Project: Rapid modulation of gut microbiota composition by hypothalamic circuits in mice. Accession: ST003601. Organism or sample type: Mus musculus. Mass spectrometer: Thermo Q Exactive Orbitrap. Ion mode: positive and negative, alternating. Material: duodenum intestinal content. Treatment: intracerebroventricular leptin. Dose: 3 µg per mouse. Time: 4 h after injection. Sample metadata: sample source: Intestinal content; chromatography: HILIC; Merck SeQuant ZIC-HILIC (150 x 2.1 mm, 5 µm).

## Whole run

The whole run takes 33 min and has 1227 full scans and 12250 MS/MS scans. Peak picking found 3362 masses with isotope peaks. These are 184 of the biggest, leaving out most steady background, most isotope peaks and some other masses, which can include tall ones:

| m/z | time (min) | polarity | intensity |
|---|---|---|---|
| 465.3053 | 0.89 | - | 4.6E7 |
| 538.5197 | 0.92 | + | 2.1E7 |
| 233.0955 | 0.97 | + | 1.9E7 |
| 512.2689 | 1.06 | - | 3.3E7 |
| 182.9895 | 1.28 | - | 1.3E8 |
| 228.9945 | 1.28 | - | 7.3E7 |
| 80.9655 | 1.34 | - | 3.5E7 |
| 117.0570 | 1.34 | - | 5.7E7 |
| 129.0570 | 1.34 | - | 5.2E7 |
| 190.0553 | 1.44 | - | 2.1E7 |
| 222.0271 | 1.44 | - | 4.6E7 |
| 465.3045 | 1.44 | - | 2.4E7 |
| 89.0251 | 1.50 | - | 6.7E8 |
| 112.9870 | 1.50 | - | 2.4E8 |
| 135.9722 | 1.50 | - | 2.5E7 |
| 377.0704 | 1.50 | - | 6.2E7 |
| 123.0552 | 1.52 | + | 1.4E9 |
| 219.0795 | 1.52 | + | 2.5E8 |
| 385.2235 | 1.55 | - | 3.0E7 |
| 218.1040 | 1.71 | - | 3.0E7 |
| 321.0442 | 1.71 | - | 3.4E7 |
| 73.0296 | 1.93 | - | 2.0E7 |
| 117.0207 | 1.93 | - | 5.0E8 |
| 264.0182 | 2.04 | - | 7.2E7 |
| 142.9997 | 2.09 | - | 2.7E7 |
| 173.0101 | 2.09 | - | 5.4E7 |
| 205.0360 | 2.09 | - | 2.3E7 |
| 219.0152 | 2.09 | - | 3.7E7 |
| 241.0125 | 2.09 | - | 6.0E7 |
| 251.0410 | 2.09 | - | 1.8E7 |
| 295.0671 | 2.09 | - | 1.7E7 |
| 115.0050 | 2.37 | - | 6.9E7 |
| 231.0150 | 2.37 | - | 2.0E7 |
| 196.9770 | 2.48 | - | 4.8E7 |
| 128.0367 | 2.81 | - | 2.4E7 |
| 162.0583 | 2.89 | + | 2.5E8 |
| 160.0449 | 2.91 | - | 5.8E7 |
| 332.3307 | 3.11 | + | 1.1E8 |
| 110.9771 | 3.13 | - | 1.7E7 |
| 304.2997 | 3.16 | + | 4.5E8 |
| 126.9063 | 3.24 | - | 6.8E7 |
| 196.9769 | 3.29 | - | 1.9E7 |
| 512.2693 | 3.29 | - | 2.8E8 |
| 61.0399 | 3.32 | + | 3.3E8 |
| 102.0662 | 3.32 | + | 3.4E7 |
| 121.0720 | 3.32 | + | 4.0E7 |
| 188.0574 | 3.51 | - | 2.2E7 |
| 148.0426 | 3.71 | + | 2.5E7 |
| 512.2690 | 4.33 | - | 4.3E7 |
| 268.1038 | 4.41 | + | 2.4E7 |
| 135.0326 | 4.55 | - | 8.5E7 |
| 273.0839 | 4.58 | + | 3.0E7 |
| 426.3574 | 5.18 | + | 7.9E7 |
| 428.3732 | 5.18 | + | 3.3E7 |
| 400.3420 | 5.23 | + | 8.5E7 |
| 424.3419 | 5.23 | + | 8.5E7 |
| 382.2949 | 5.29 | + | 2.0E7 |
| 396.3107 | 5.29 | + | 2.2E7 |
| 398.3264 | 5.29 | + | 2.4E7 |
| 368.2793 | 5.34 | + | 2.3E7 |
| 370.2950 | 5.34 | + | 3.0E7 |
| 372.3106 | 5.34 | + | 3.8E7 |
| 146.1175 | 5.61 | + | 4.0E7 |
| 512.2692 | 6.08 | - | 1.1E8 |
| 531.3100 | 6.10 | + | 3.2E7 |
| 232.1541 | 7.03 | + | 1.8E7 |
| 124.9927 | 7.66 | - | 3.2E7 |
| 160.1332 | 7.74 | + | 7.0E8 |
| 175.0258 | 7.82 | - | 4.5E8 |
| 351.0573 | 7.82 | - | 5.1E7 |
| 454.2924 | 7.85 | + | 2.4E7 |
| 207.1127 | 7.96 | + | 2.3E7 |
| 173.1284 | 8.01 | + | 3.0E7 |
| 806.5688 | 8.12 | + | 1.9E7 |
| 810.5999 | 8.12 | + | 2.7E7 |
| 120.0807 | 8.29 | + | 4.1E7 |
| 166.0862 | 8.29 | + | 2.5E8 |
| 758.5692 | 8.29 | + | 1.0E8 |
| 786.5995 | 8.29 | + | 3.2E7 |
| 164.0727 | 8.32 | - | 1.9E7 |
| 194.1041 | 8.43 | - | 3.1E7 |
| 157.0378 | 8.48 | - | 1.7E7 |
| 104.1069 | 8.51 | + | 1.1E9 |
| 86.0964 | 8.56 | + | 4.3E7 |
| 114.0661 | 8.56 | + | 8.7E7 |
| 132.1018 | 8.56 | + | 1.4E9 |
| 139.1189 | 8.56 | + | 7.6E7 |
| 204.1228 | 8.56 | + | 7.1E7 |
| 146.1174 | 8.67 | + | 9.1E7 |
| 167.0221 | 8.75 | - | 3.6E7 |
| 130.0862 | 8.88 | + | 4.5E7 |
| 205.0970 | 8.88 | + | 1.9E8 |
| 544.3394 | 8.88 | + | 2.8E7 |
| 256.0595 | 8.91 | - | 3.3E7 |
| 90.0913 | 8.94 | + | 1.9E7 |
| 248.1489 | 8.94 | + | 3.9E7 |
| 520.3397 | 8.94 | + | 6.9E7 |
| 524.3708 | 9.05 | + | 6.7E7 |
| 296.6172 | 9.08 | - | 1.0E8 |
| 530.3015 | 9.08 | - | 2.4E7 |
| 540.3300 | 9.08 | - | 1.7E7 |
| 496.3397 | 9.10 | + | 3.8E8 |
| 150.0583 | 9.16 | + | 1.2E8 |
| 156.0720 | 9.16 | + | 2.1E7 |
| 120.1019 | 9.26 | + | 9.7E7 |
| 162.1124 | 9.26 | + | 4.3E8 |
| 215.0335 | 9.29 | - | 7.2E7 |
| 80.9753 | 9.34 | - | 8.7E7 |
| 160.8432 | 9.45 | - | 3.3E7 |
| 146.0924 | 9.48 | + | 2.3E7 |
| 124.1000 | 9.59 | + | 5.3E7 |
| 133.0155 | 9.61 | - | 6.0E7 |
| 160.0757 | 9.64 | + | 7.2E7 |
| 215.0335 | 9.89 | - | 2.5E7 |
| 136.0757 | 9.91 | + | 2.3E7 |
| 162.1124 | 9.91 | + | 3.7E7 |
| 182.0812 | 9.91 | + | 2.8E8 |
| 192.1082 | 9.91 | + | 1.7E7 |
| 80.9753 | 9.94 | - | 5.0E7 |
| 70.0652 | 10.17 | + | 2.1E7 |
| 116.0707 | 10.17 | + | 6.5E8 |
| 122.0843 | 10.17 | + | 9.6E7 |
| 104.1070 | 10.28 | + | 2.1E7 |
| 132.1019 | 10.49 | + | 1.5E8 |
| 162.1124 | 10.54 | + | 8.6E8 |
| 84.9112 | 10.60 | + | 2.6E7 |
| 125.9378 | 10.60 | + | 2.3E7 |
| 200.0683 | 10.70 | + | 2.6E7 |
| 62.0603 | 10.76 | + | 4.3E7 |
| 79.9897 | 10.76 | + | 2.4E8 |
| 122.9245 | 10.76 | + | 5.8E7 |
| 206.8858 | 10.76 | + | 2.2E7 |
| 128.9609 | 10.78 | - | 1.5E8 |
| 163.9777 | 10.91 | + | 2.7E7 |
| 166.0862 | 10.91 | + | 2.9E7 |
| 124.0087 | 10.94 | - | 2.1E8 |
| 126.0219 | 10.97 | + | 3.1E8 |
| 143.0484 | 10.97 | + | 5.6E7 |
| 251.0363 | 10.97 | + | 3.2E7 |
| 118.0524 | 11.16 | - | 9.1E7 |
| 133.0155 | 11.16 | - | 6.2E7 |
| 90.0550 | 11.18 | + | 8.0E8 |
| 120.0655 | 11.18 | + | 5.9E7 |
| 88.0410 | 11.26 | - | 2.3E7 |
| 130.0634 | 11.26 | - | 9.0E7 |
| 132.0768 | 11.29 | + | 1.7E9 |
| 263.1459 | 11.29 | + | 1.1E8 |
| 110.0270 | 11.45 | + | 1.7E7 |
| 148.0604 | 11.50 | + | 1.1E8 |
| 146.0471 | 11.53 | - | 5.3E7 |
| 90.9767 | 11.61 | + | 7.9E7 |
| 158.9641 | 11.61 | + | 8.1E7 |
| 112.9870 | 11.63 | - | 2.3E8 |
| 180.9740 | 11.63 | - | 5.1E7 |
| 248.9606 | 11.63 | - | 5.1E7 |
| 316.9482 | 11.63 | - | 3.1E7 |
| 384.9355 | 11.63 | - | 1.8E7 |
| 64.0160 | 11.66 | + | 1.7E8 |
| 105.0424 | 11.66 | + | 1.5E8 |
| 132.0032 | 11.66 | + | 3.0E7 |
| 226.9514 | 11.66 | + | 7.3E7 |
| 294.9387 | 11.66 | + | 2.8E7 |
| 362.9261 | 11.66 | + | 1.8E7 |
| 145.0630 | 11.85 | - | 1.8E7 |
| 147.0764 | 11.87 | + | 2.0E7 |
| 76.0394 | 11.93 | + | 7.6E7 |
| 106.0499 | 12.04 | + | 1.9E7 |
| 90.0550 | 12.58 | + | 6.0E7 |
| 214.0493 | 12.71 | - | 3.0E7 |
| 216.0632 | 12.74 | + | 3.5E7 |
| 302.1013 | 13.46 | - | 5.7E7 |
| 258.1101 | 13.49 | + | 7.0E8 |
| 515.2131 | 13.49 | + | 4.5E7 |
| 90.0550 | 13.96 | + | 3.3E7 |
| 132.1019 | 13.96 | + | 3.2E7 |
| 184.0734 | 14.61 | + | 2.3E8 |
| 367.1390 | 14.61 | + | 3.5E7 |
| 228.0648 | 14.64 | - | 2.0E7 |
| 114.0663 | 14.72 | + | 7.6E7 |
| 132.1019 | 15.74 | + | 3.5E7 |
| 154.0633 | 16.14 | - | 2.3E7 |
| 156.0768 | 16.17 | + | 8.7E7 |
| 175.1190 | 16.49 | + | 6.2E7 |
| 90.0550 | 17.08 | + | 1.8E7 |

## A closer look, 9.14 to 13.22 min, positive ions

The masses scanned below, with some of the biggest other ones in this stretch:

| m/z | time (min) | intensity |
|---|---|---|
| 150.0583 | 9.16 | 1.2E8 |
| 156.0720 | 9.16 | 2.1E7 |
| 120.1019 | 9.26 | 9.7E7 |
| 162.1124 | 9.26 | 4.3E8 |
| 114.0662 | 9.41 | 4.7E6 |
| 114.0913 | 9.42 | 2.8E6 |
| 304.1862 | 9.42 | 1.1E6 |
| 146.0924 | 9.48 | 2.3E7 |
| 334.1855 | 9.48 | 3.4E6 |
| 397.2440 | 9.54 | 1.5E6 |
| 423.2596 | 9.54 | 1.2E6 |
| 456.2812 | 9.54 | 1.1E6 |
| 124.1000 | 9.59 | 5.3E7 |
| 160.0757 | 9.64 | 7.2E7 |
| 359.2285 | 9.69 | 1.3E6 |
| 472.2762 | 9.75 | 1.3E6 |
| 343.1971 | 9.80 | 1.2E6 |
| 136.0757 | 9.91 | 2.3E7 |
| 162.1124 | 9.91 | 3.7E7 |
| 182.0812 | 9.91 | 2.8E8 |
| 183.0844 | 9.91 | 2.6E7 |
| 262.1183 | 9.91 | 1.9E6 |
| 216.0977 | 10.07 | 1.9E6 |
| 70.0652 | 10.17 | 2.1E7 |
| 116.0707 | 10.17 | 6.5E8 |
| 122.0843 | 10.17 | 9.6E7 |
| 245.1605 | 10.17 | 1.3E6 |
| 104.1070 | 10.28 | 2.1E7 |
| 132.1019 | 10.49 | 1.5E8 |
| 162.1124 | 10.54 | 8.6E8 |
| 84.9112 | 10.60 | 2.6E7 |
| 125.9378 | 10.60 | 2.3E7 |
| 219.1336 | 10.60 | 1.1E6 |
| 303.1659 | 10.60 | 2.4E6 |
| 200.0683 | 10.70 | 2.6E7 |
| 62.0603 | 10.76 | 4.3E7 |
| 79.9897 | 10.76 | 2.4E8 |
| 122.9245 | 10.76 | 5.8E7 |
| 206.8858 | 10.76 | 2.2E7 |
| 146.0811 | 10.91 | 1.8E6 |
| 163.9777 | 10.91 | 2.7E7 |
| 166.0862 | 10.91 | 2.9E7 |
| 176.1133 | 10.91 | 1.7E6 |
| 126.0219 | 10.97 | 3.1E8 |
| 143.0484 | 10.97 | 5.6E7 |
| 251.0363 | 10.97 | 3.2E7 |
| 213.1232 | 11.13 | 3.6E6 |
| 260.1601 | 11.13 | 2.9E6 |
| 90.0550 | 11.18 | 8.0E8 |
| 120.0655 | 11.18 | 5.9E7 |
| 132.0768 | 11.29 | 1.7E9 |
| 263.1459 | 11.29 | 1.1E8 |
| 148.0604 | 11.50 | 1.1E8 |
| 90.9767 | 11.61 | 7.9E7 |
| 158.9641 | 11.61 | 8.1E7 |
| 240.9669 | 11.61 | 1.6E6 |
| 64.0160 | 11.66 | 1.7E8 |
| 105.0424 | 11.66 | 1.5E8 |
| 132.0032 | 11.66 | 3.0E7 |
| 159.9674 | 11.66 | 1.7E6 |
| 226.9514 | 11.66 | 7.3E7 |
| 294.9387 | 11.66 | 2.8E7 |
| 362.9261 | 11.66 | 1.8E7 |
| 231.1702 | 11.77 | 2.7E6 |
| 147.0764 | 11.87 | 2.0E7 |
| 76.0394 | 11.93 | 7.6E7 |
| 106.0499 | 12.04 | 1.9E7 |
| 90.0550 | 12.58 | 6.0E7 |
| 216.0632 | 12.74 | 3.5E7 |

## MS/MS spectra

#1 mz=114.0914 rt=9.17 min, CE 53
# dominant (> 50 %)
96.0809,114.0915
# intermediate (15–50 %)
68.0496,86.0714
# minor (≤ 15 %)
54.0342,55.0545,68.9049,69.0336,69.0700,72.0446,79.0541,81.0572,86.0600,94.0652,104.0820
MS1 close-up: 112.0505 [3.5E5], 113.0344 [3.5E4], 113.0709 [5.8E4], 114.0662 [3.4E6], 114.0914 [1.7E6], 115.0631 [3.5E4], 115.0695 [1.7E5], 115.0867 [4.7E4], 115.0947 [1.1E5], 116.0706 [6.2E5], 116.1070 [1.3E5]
Ion C6H12NO+, likely [M+H]+ of C6H11NO; structure open.
Assigned peaks:
  54.0342 = C3H4N+ (C3H8O lost)
  55.0545 = C4H7+ (C2H5NO lost)
  68.0496 = C4H6N+ (C2H6O lost)
  69.0336 = C4H5O+ (C2H7N lost)
  69.0700 = C5H9+ (CH3NO lost)
  72.0446 = C3H6NO+ (C3H6 lost)
  79.0541 = C6H7+ (H2O + NH3 lost)
  96.0809 = C6H10N+ (H2O lost)
  114.0915 = C6H12NO+ precursor
Structure candidates for C6H11NO [M+H]+, most likely first:
  2-Acetylpyrrolidine, CC(=O)C1CCCN1 13%
  3-(ethylamino)-2-methylprop-2-enal, CCNC=C(C)C=O 10%
  3-iminohexan-2-one, CCCC(=N)C(C)=O 6%
  2-iminohexan-3-one, CCCC(=O)C(C)=N 3%
  4-(ethylamino)but-3-en-2-one, CCNC=CC(C)=O 3%
  none of these 65%

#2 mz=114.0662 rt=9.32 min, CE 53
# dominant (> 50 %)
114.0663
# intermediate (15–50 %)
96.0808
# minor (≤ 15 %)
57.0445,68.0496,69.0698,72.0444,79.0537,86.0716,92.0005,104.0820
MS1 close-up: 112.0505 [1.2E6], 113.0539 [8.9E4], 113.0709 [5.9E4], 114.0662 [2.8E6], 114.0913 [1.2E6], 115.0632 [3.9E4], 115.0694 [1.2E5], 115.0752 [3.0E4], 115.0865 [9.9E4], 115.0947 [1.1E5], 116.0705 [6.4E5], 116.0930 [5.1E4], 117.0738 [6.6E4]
Composition C4H8N3O+; not identified further.

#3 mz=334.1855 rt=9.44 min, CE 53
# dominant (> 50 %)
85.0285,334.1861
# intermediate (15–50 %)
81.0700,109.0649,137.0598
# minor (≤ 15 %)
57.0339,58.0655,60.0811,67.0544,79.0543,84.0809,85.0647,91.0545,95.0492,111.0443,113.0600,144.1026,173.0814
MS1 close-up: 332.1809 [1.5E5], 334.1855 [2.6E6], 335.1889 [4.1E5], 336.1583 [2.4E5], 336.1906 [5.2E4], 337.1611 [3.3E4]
A weak lead: CAR 8:1;O3, C15H27NO7, [M+H]+.
Assigned peaks:
  57.0339 = C3H5O+
  60.0811 = C3H10N+
  67.0544 = C5H7+
  79.0543 = C6H7+
  81.0700 = C6H9+
  84.0809 = C5H10N+
  85.0285 = C4H5O2+
  109.0649 = C7H9O+
  137.0598 = C8H9O2+
  334.1861 = C15H28NO7+ precursor

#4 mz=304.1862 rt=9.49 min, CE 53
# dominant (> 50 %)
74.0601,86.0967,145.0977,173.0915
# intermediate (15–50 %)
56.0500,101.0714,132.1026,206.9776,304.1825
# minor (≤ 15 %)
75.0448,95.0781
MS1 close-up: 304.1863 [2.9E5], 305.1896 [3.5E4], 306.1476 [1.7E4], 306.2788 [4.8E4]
Ion C13H26N3O5+, likely [M+H]+ of C13H25N3O5; structure open. Class: Polypeptides.
Assigned peaks:
  56.0500 = C3H6N+
  74.0601 = C3H8NO+
  75.0448 = C3H7O2+
  86.0967 = C5H12N+
  101.0714 = C4H9N2O+
  132.1026 = C6H14NO2+ (C7H12N2O3 lost)
  145.0977 = C6H13N2O2+ (C7H13NO3 lost)
  173.0915 = C7H13N2O3+ (C6H13NO2 lost)
Structure candidates for C13H25N3O5 [M+H]+, most likely first:
  Thr-Ala-Ile, CCC(C)C(NC(=O)C(C)NC(=O)C(N)C(C)O)C(=O)O 26%
  Thr-Ala-Leu, CC(C)CC(NC(=O)C(C)NC(=O)C(N)C(C)O)C(=O)O 9%
  none of these 65%

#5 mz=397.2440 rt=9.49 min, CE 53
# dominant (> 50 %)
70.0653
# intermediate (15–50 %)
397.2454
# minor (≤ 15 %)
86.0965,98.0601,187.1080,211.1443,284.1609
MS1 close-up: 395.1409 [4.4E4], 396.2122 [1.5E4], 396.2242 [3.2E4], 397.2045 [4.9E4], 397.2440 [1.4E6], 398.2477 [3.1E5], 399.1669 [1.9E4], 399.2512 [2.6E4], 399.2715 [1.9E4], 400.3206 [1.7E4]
Ion C19H33N4O5+, likely [M+H]+ of C19H32N4O5; structure open. Class: Polypeptides.
Assigned peaks:
  70.0653 = C4H8N+
  86.0965 = C5H12N+
  98.0601 = C5H8NO+
  187.1080 = C8H15N2O3+
  211.1443 = C11H19N2O2+ (C8H14N2O3 lost)
  397.2454 = C19H33N4O5+ precursor
Structure candidates for C19H32N4O5 [M+H]+, most likely first:
  CC(C)CC(NC(=O)C1CCCN1C(=O)C1CCCN1)C(=O)NC(C)C(=O)O (in silico) 17%
  CCC(C)C(NC(=O)C1CCCN1C(=O)C1CCCN1)C(=O)NC(C)C(=O)O (in silico) 4%
  none of these 79%

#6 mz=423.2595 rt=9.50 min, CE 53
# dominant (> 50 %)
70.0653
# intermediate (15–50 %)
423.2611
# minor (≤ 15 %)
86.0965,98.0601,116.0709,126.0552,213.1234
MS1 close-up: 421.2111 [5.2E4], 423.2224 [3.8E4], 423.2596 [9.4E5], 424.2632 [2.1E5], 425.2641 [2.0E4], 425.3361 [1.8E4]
Ion C21H35N4O5+, likely [M+H]+ of C21H34N4O5; structure open. Class: Polypeptides.
Assigned peaks:
  70.0653 = C4H8N+
  86.0965 = C5H12N+
  98.0601 = C5H8NO+
  213.1234 = C10H17N2O3+
  423.2611 = C21H35N4O5+ precursor
Structure candidates for C21H34N4O5 [M+H]+, most likely first:
  CC(C)CC(NC(=O)C1CCCN1)C(=O)N1CCCC1C(=O)N1CCCC1C(=O)O (in silico) 7%
  CCC(C)C(NC(=O)C1CCCN1)C(=O)N1CCCC1C(=O)N1CCCC1C(=O)O (in silico) 6%
  none of these 87%

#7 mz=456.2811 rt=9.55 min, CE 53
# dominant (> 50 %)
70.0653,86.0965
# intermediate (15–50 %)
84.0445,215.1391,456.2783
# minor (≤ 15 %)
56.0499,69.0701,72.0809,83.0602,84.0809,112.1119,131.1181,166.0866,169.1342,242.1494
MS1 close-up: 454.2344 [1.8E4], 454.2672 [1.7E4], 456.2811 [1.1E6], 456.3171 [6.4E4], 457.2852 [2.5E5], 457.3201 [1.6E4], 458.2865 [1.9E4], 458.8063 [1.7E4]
Composition C21H38N5O6+; not identified further. Class: Polypeptides.
Assigned peaks:
  56.0499 = C3H6N+
  69.0701 = C5H9+
  70.0653 = C4H8N+
  84.0445 = C4H6NO+
  86.0965 = C5H12N+
  131.1181 = C6H15N2O+
  215.1391 = C10H19N2O3+
  242.1494 = C11H20N3O3+
  456.2783 = C21H38N5O6+ precursor

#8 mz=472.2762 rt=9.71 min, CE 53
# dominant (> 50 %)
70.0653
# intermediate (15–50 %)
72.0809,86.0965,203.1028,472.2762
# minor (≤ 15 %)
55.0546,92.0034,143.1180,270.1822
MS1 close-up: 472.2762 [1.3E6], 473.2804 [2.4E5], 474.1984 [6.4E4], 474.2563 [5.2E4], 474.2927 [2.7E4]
Composition C21H38N5O7+; not identified further. Class: Polypeptides.
Assigned peaks:
  55.0546 = C4H7+
  70.0653 = C4H8N+
  72.0809 = C4H10N+
  86.0965 = C5H12N+
  143.1180 = C7H15N2O+
  203.1028 = C8H15N2O4+
  472.2762 = C21H38N5O7+ precursor

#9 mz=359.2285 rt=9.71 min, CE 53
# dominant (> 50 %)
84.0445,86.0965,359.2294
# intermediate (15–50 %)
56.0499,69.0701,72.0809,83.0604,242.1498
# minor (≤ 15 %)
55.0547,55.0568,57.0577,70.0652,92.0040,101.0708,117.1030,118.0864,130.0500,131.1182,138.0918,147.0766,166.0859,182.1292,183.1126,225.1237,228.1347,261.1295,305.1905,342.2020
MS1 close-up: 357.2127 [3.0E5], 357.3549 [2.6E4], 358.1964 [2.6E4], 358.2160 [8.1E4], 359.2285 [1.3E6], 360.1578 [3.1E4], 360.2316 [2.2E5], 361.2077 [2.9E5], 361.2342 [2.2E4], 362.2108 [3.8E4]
Ion C16H31N4O5+, likely [M+H]+ of C16H30N4O5; structure open. Class: Carboxylic acids and derivatives.
Assigned peaks:
  55.0547 = C4H7+
  56.0499 = C3H6N+
  69.0701 = C5H9+
  70.0652 = C4H8N+
  72.0809 = C4H10N+
  83.0604 = C4H7N2+
  84.0445 = C4H6NO+
  86.0965 = C5H12N+
  118.0864 = C5H12NO2+
  130.0500 = C5H8NO3+
  131.1182 = C6H15N2O+
  147.0766 = C5H11N2O3+
  183.1126 = C9H15N2O2+ (C7H16N2O3 lost)
  228.1347 = C10H18N3O3+ (C6H13NO2 lost)
  242.1498 = C11H20N3O3+ (C5H11NO2 lost)
  342.2020 = C16H28N3O5+ (NH3 lost)
  359.2294 = C16H31N4O5+ precursor
Structure candidates for C16H30N4O5 [M+H]+, most likely first:
  Ile-Gln-Val, CCC(C)C(N)C(=O)NC(CCC(N)=O)C(=O)NC(C(=O)O)C(C)C 49%
  none of these 51%

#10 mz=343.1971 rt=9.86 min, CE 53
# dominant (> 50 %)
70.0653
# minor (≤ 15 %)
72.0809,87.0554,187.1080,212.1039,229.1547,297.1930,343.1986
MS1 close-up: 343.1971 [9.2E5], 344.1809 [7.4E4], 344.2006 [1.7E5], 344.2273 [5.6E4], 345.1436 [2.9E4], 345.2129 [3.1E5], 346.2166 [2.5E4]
Ion C15H27N4O5+, likely [M+H]+ of C15H26N4O5; structure open. Class: Polypeptides.
Assigned peaks:
  70.0653 = C4H8N+
  72.0809 = C4H10N+
  187.1080 = C8H15N2O3+ (C7H12N2O2 lost)
  229.1547 = C11H21N2O3+ (C4H6N2O2 lost)
  343.1986 = C15H27N4O5+ precursor

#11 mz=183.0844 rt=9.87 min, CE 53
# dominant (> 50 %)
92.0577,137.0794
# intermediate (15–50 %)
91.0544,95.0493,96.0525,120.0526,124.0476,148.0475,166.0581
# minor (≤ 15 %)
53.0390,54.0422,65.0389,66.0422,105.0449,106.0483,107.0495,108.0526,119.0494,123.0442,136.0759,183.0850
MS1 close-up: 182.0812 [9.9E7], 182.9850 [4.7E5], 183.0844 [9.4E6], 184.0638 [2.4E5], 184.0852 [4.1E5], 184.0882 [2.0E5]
Composition C9H12NO3+; not identified further. What was isolated is the M+1 isotope of that ion.

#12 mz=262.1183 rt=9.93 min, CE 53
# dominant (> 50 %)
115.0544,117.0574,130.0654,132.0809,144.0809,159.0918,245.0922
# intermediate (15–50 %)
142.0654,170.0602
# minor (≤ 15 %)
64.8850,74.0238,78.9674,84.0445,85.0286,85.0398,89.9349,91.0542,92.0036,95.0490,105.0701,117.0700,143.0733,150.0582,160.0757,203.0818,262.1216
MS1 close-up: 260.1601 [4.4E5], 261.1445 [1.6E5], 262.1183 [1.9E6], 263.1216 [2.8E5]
C13H15N3O3, seen as [M+H]+. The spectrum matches Trp-gly, C(N)(Cc1c[nH]c2ccccc12)C(=O)NCC(=O)O (MSI level 2). Compound class: Organic acids and derivatives / Carboxylic acids and derivatives.
Assigned peaks:
  74.0238 = C2H4NO2+ (C11H12N2O lost)
  85.0398 = C3H5N2O+ (C10H11NO2 lost)
  115.0544 = C9H7+ (C4H9N3O3 lost)
  117.0574 = C8H7N+•
  117.0700 = C9H9+ (C4H7N3O3 lost)
  130.0654 = C9H8N+ indolylmethyl (quinolinium)
  132.0809 = C9H10N+ (piece *Cc1c[nH]c2ccccc12)
  142.0654 = C10H8N+ (C3H8N2O3 lost)
  143.0733 = C10H9N+•
  144.0809 = C10H10N+ (C3H6N2O3 lost)
  159.0918 = C10H11N2+ tryptophan immonium
  160.0757 = C10H10NO+ (C3H6N2O2 lost)
  170.0602 = C11H8NO+ (C2H8N2O2 lost)
  203.0818 = C11H11N2O2+ (C2H5NO lost)
  245.0922 = C13H13N2O3+ (NH3 lost)
  262.1216 = C13H16N3O3+ precursor

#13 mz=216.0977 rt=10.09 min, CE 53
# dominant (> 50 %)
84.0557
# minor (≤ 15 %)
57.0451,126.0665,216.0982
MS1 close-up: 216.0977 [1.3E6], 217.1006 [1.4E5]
Ion C8H14N3O4+, likely [M+H]+ of C8H13N3O4; structure open.
Assigned peaks:
  57.0451 = C2H5N2+ (C6H9NO4 lost)
  84.0557 = C3H6N3+ (C5H8O4 lost)
  216.0982 = C8H14N3O4+ precursor
Structure candidates for C8H13N3O4 [M+H]+, most likely first:
  5-aminoimidazole ribonucleoside, Nc1cncn1C1OC(CO)C(O)C1O 10%
  2-(hydroxymethyl)-5-(1H-1,2,4-triazin-2-yl)oxolane-3,4-diol, OCC1OC(N2C=NC=CN2)C(O)C1O 9%
  Nc1cn(C2OC(CO)C(O)C2O)cn1 (in silico) 4%
  none of these 77%

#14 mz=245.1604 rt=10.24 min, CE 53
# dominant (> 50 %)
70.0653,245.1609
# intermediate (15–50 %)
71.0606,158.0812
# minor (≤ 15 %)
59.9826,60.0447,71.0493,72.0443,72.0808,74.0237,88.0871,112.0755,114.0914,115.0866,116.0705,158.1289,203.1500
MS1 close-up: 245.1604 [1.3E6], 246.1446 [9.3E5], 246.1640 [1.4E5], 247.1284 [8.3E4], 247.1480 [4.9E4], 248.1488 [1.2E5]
Ion C10H21N4O3+, likely [M+H]+ of C10H20N4O3; structure open. Class: Carboxylic acids and derivatives.
Assigned peaks:
  60.0447 = C2H6NO+ (C8H15N3O2 lost)
  70.0653 = C4H8N+ (C6H13N3O3 lost)
  71.0493 = C4H7O+ (C6H14N4O2 lost)
  71.0606 = C3H7N2+ (C7H14N2O3 lost)
  72.0443 = C3H6NO+ (C7H15N3O2 lost)
  72.0808 = C4H10N+ (C6H11N3O3 lost)
  74.0237 = C2H4NO2+ (C8H17N3O lost)
  88.0871 = C3H10N3+ (C7H11NO3 lost)
  112.0755 = C6H10NO+ (C4H11N3O2 lost)
  114.0914 = C6H12NO+ (C4H9N3O2 lost)
  115.0866 = C5H11N2O+ (C5H10N2O2 lost)
  116.0705 = C5H10NO2+ (C5H11N3O lost)
  158.0812 = C7H12NO3+ (C3H9N3 lost)
  158.1289 = C7H16N3O+ (C3H5NO2 lost)
  203.1500 = C8H19N4O2+ (C2H2O lost)
  245.1609 = C10H21N4O3+ precursor
Structure candidates for C10H20N4O3 [M+H]+, most likely first:
  CN=C(NC)NCCCC(NC(C)=O)C(=O)O (in silico) 22%
  none of these 78%

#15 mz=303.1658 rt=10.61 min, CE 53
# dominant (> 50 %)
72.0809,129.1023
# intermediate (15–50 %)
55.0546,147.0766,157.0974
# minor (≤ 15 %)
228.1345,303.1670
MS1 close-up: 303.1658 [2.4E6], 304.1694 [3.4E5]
Ion C12H23N4O5+, likely [M+H]+ of C12H22N4O5; structure open. Class: Polypeptides.
Assigned peaks:
  55.0546 = C4H7+
  72.0809 = C4H10N+
  129.1023 = C6H13N2O+ (C6H10N2O4 lost)
  147.0766 = C5H11N2O3+ (C7H12N2O2 lost)
  157.0974 = C7H13N2O2+ (C5H10N2O3 lost)
  228.1345 = C10H18N3O3+ (C2H5NO2 lost)
  303.1670 = C12H23N4O5+ precursor

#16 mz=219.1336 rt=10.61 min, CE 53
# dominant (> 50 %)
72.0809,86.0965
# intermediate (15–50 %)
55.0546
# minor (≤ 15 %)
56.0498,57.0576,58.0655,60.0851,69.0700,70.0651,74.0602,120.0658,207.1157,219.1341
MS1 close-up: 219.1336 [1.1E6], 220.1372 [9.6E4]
Ion C9H19N2O4+, likely [M+H]+ of C9H18N2O4; structure open. Class: Carboxylic acids and derivatives.
Assigned peaks:
  55.0546 = C4H7+ (C5H12N2O4 lost)
  56.0498 = C3H6N+ (C6H13NO4 lost)
  69.0700 = C5H9+ (C4H10N2O4 lost)
  70.0651 = C4H8N+ (C5H11NO4 lost)
  72.0809 = C4H10N+ (C5H9NO4 lost)
  86.0965 = C5H12N+ (C4H7NO4 lost)
  120.0658 = C4H10NO3+ (C5H9NO lost)
  219.1341 = C9H19N2O4+ precursor
Structure candidates for C9H18N2O4 [M+H]+, most likely first:
  isoleucylserine, CCC(C)C(N)C(=O)NC(CO)C(=O)O 26%
  Leu-Ser, CC(C)CC(N)C(=O)NC(CO)C(=O)O 6%
  none of these 68%

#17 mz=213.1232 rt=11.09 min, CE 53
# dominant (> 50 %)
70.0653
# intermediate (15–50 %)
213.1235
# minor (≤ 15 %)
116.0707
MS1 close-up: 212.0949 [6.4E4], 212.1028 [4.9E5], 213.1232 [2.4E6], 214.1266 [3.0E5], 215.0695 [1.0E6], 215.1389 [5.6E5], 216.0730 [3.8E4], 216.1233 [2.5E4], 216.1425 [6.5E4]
Ion C10H17N2O3+, likely [M+H]+ of C10H16N2O3; structure open. Class: Carboxylic acids and derivatives.
Assigned peaks:
  70.0653 = C4H8N+ (C6H9NO3 lost)
  116.0707 = C5H10NO2+ (C5H7NO lost)
  213.1235 = C10H17N2O3+ precursor
Structure candidates for C10H16N2O3 [M+H]+, most likely first:
  Pro-Pro, O=C(O)C1CCCN1C(=O)C1CCCN1 58%
  none of these 42%

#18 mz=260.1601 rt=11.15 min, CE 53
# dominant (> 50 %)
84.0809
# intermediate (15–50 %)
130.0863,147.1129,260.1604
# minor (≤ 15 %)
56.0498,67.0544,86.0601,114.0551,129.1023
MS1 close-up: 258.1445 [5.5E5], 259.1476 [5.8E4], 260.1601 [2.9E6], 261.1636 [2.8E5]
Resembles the [M+H]+ spectrum of Alpha-Aspartyl-lysine (NCCCCC(NC(=O)C(N)CC(=O)O)C(=O)O, m/z 262.1397); the precursor differs by +CH2 -O. Likely C11H21N3O4, observed as [M+H]+. The formula is firmer than the structure.
Assigned peaks:
  84.0809 = C5H10N+ (C6H12N2O4 lost)
  86.0601 = C4H8NO+ (C7H14N2O3 lost)
  129.1023 = C6H13N2O+ (C5H9NO3 lost)
  130.0863 = C6H12NO2+ (C5H10N2O2 lost)
  147.1129 = C6H15N2O2+ (C5H7NO2 lost)
  260.1604 = C11H22N3O4+ precursor

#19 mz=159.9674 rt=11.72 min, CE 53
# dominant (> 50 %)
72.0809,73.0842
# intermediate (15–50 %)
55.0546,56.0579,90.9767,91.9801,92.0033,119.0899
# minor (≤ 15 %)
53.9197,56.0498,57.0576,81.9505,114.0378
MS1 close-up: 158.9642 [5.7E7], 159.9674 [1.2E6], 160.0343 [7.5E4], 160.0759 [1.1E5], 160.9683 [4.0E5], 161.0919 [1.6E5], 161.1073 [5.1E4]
No formula scored well. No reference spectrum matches.

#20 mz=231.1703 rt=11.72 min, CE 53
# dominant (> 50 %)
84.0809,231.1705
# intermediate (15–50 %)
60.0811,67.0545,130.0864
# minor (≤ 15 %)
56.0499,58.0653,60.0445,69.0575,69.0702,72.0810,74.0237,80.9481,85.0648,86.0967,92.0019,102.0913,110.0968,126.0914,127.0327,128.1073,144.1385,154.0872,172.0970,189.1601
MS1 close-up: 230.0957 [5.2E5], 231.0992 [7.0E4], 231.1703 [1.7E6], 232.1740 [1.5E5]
[M]+ of C11H23N2O3, probably (5-acetamido-5-carboxypentyl)-trimethylazanium, CC(=O)NC(CCCC[N+](C)(C)C)C(=O)O. Class: Carboxylic acids and derivatives.
Assigned peaks:
  56.0499 = C3H6N+ (C8H17NO3 lost)
  58.0653 = C3H8N+ dimethyliminium
  60.0445 = C2H6NO+ (C9H17NO2 lost)
  60.0811 = C3H10N+ protonated trimethylamine
  67.0545 = C5H7+ (C6H16N2O3 lost)
  84.0809 = C5H10N+ (C6H13NO3 lost)
  85.0648 = C5H9O+ (C6H14N2O2 lost)
  86.0967 = C5H12N+ (C6H11NO3 lost)
  126.0914 = C7H12NO+ (C4H11NO2 lost)
  128.1073 = C7H14NO+ (C4H9NO2 lost)
  130.0864 = C6H12NO2+ (C5H11NO lost)
  189.1601 = C9H21N2O2+ (C2H2O lost)
  231.1705 = C11H23N2O3+ precursor
Structure candidates for C11H23N2O3 [M]+, most likely first:
  (5-acetamido-5-carboxypentyl)-trimethylazanium, CC(=O)NC(CCCC[N+](C)(C)C)C(=O)O 76%
  none of these 24%

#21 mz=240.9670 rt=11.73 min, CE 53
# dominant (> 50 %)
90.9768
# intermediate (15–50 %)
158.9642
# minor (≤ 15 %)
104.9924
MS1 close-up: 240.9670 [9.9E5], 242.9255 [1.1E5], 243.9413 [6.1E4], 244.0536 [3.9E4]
Likely inorganic or metal-containing ion.

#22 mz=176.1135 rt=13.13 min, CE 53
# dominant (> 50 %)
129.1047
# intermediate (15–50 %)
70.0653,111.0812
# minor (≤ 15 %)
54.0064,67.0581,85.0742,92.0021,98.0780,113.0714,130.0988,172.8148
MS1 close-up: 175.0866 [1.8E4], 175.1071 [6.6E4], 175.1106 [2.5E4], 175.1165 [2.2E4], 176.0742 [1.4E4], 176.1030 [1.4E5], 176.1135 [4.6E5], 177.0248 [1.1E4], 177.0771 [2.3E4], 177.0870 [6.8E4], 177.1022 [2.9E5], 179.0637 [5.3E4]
No formula scored well. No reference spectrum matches.

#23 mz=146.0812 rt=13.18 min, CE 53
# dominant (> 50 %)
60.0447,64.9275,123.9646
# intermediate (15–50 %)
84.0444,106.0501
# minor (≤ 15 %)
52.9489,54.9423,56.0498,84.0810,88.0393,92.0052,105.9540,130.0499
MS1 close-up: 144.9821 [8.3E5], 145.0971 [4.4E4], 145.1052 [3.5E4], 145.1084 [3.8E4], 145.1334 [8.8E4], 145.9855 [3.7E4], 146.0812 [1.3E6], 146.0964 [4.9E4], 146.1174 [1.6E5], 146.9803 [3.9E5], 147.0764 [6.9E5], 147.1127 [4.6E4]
Ion C6H12NO3+, likely [M+H]+ of C6H11NO3; structure open. Class: Carboxylic acids and derivatives.
Assigned peaks:
  56.0498 = C3H6N+ (C3H6O3 lost)
  60.0447 = C2H6NO+ (C4H6O2 lost)
  84.0444 = C4H6NO+ (C2H6O2 lost)
  84.0810 = C5H10N+ (CH2O3 lost)
  88.0393 = C3H6NO2+ (C3H6O lost)
  106.0501 = C3H8NO3+ (C3H4 lost)
  130.0499 = C5H8NO3+ (CH4 lost)
Structure candidates for C6H11NO3 [M+H]+, most likely first:
  C=C(C)NC(CO)C(=O)O (in silico) 20%
  3-hydroxy-2-(prop-1-enylamino)propanoic acid, CC=CNC(CO)C(=O)O 6%
  none of these 74%

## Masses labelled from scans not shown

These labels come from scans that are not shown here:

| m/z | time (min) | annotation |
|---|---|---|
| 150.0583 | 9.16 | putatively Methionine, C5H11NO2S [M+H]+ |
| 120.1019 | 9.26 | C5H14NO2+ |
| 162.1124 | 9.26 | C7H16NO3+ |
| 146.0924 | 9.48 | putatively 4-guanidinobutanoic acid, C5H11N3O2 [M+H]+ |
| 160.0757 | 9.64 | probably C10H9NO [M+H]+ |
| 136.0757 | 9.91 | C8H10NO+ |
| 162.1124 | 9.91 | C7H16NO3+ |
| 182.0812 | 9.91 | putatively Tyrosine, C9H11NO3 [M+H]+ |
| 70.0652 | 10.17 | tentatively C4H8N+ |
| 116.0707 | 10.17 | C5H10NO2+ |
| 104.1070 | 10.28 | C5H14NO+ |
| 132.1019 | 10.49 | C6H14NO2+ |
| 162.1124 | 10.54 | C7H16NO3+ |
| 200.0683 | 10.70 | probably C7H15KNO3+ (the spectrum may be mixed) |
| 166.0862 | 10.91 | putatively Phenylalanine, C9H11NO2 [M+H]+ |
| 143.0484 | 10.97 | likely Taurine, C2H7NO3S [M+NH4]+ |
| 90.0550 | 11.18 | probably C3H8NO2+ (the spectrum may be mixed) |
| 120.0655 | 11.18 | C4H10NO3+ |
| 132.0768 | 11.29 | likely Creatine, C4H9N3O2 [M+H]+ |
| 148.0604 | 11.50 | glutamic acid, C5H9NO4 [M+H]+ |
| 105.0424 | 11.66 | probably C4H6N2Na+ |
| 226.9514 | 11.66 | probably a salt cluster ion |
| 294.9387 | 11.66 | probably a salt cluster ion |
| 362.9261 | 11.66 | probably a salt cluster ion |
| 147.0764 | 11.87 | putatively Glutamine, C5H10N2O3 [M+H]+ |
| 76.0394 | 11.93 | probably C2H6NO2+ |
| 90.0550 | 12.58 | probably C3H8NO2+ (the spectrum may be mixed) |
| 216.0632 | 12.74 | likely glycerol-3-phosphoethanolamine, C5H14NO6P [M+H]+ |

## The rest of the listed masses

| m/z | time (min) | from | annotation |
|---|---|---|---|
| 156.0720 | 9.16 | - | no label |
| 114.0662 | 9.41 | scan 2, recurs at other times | probably C4H8N3O+ (perhaps background, or a peak's tail) |
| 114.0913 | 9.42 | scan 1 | probably C6H11NO [M+H]+ |
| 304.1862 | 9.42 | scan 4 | probably C13H25N3O5 [M+H]+ |
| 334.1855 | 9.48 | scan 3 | tentatively CAR 8:1;O3, C15H27NO7 [M+H]+ |
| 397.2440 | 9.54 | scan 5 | probably C19H32N4O5 [M+H]+ |
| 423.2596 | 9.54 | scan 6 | probably C21H34N4O5 [M+H]+ |
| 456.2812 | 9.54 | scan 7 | C21H38N5O6+ |
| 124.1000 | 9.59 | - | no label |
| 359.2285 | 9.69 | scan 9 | probably C16H30N4O5 [M+H]+ |
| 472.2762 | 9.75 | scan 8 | C21H38N5O7+ |
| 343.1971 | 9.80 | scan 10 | probably C15H26N4O5 [M+H]+ |
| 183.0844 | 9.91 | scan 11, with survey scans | probably an isotope peak of 182.0812 |
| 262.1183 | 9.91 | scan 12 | putatively Trp-gly, C13H15N3O3 [M+H]+ |
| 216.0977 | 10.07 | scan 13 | probably C8H13N3O4 [M+H]+ |
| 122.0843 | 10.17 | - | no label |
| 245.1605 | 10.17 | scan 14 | probably C10H20N4O3 [M+H]+ |
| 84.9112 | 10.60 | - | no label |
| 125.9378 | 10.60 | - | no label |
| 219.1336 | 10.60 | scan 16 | probably C9H18N2O4 [M+H]+ |
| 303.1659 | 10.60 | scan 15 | probably C12H22N4O5 [M+H]+ |
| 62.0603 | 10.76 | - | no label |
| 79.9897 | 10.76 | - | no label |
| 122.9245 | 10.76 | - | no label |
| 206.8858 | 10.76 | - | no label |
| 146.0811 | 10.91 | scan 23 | probably C6H11NO3 [M+H]+ |
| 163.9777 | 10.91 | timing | probably [M+K]+ of the molecule that gives 143.0484 (likely Taurine) |
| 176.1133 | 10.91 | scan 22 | no label |
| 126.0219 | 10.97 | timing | probably [M+H]+ of the molecule that gives 143.0484 (likely Taurine) |
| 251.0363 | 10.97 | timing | probably [2M+H]+ of the molecule that gives 143.0484 (likely Taurine) |
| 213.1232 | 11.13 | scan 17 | probably C10H16N2O3 [M+H]+ |
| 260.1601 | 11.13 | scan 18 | probably C11H21N3O4 [M+H]+ |
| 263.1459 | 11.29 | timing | probably [2M+H]+ of the molecule that gives 132.0768 (likely Creatine) |
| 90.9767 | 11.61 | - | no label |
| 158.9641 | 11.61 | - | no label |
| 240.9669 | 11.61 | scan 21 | probably an inorganic or metal-containing ion |
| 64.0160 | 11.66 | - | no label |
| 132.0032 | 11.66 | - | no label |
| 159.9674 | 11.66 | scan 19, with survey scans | probably an isotope peak of 158.9641 |
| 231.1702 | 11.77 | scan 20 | likely (5-acetamido-5-carboxypentyl)-trimethylazanium, C11H23N2O3 [M]+ |
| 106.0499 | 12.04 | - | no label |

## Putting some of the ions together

- At 10.97 min, 4 masses probably come from one molecule, likely Taurine (C2H7NO3S): 143.0484 [M+NH4]+, 126.0219 [M+H]+, 163.9777 [M+K]+ and 251.0363 [2M+H]+.
- At 11.29 min, 2 masses probably come from one molecule, likely Creatine (C4H9N3O2): 132.0768 [M+H]+ and 263.1459 [2M+H]+.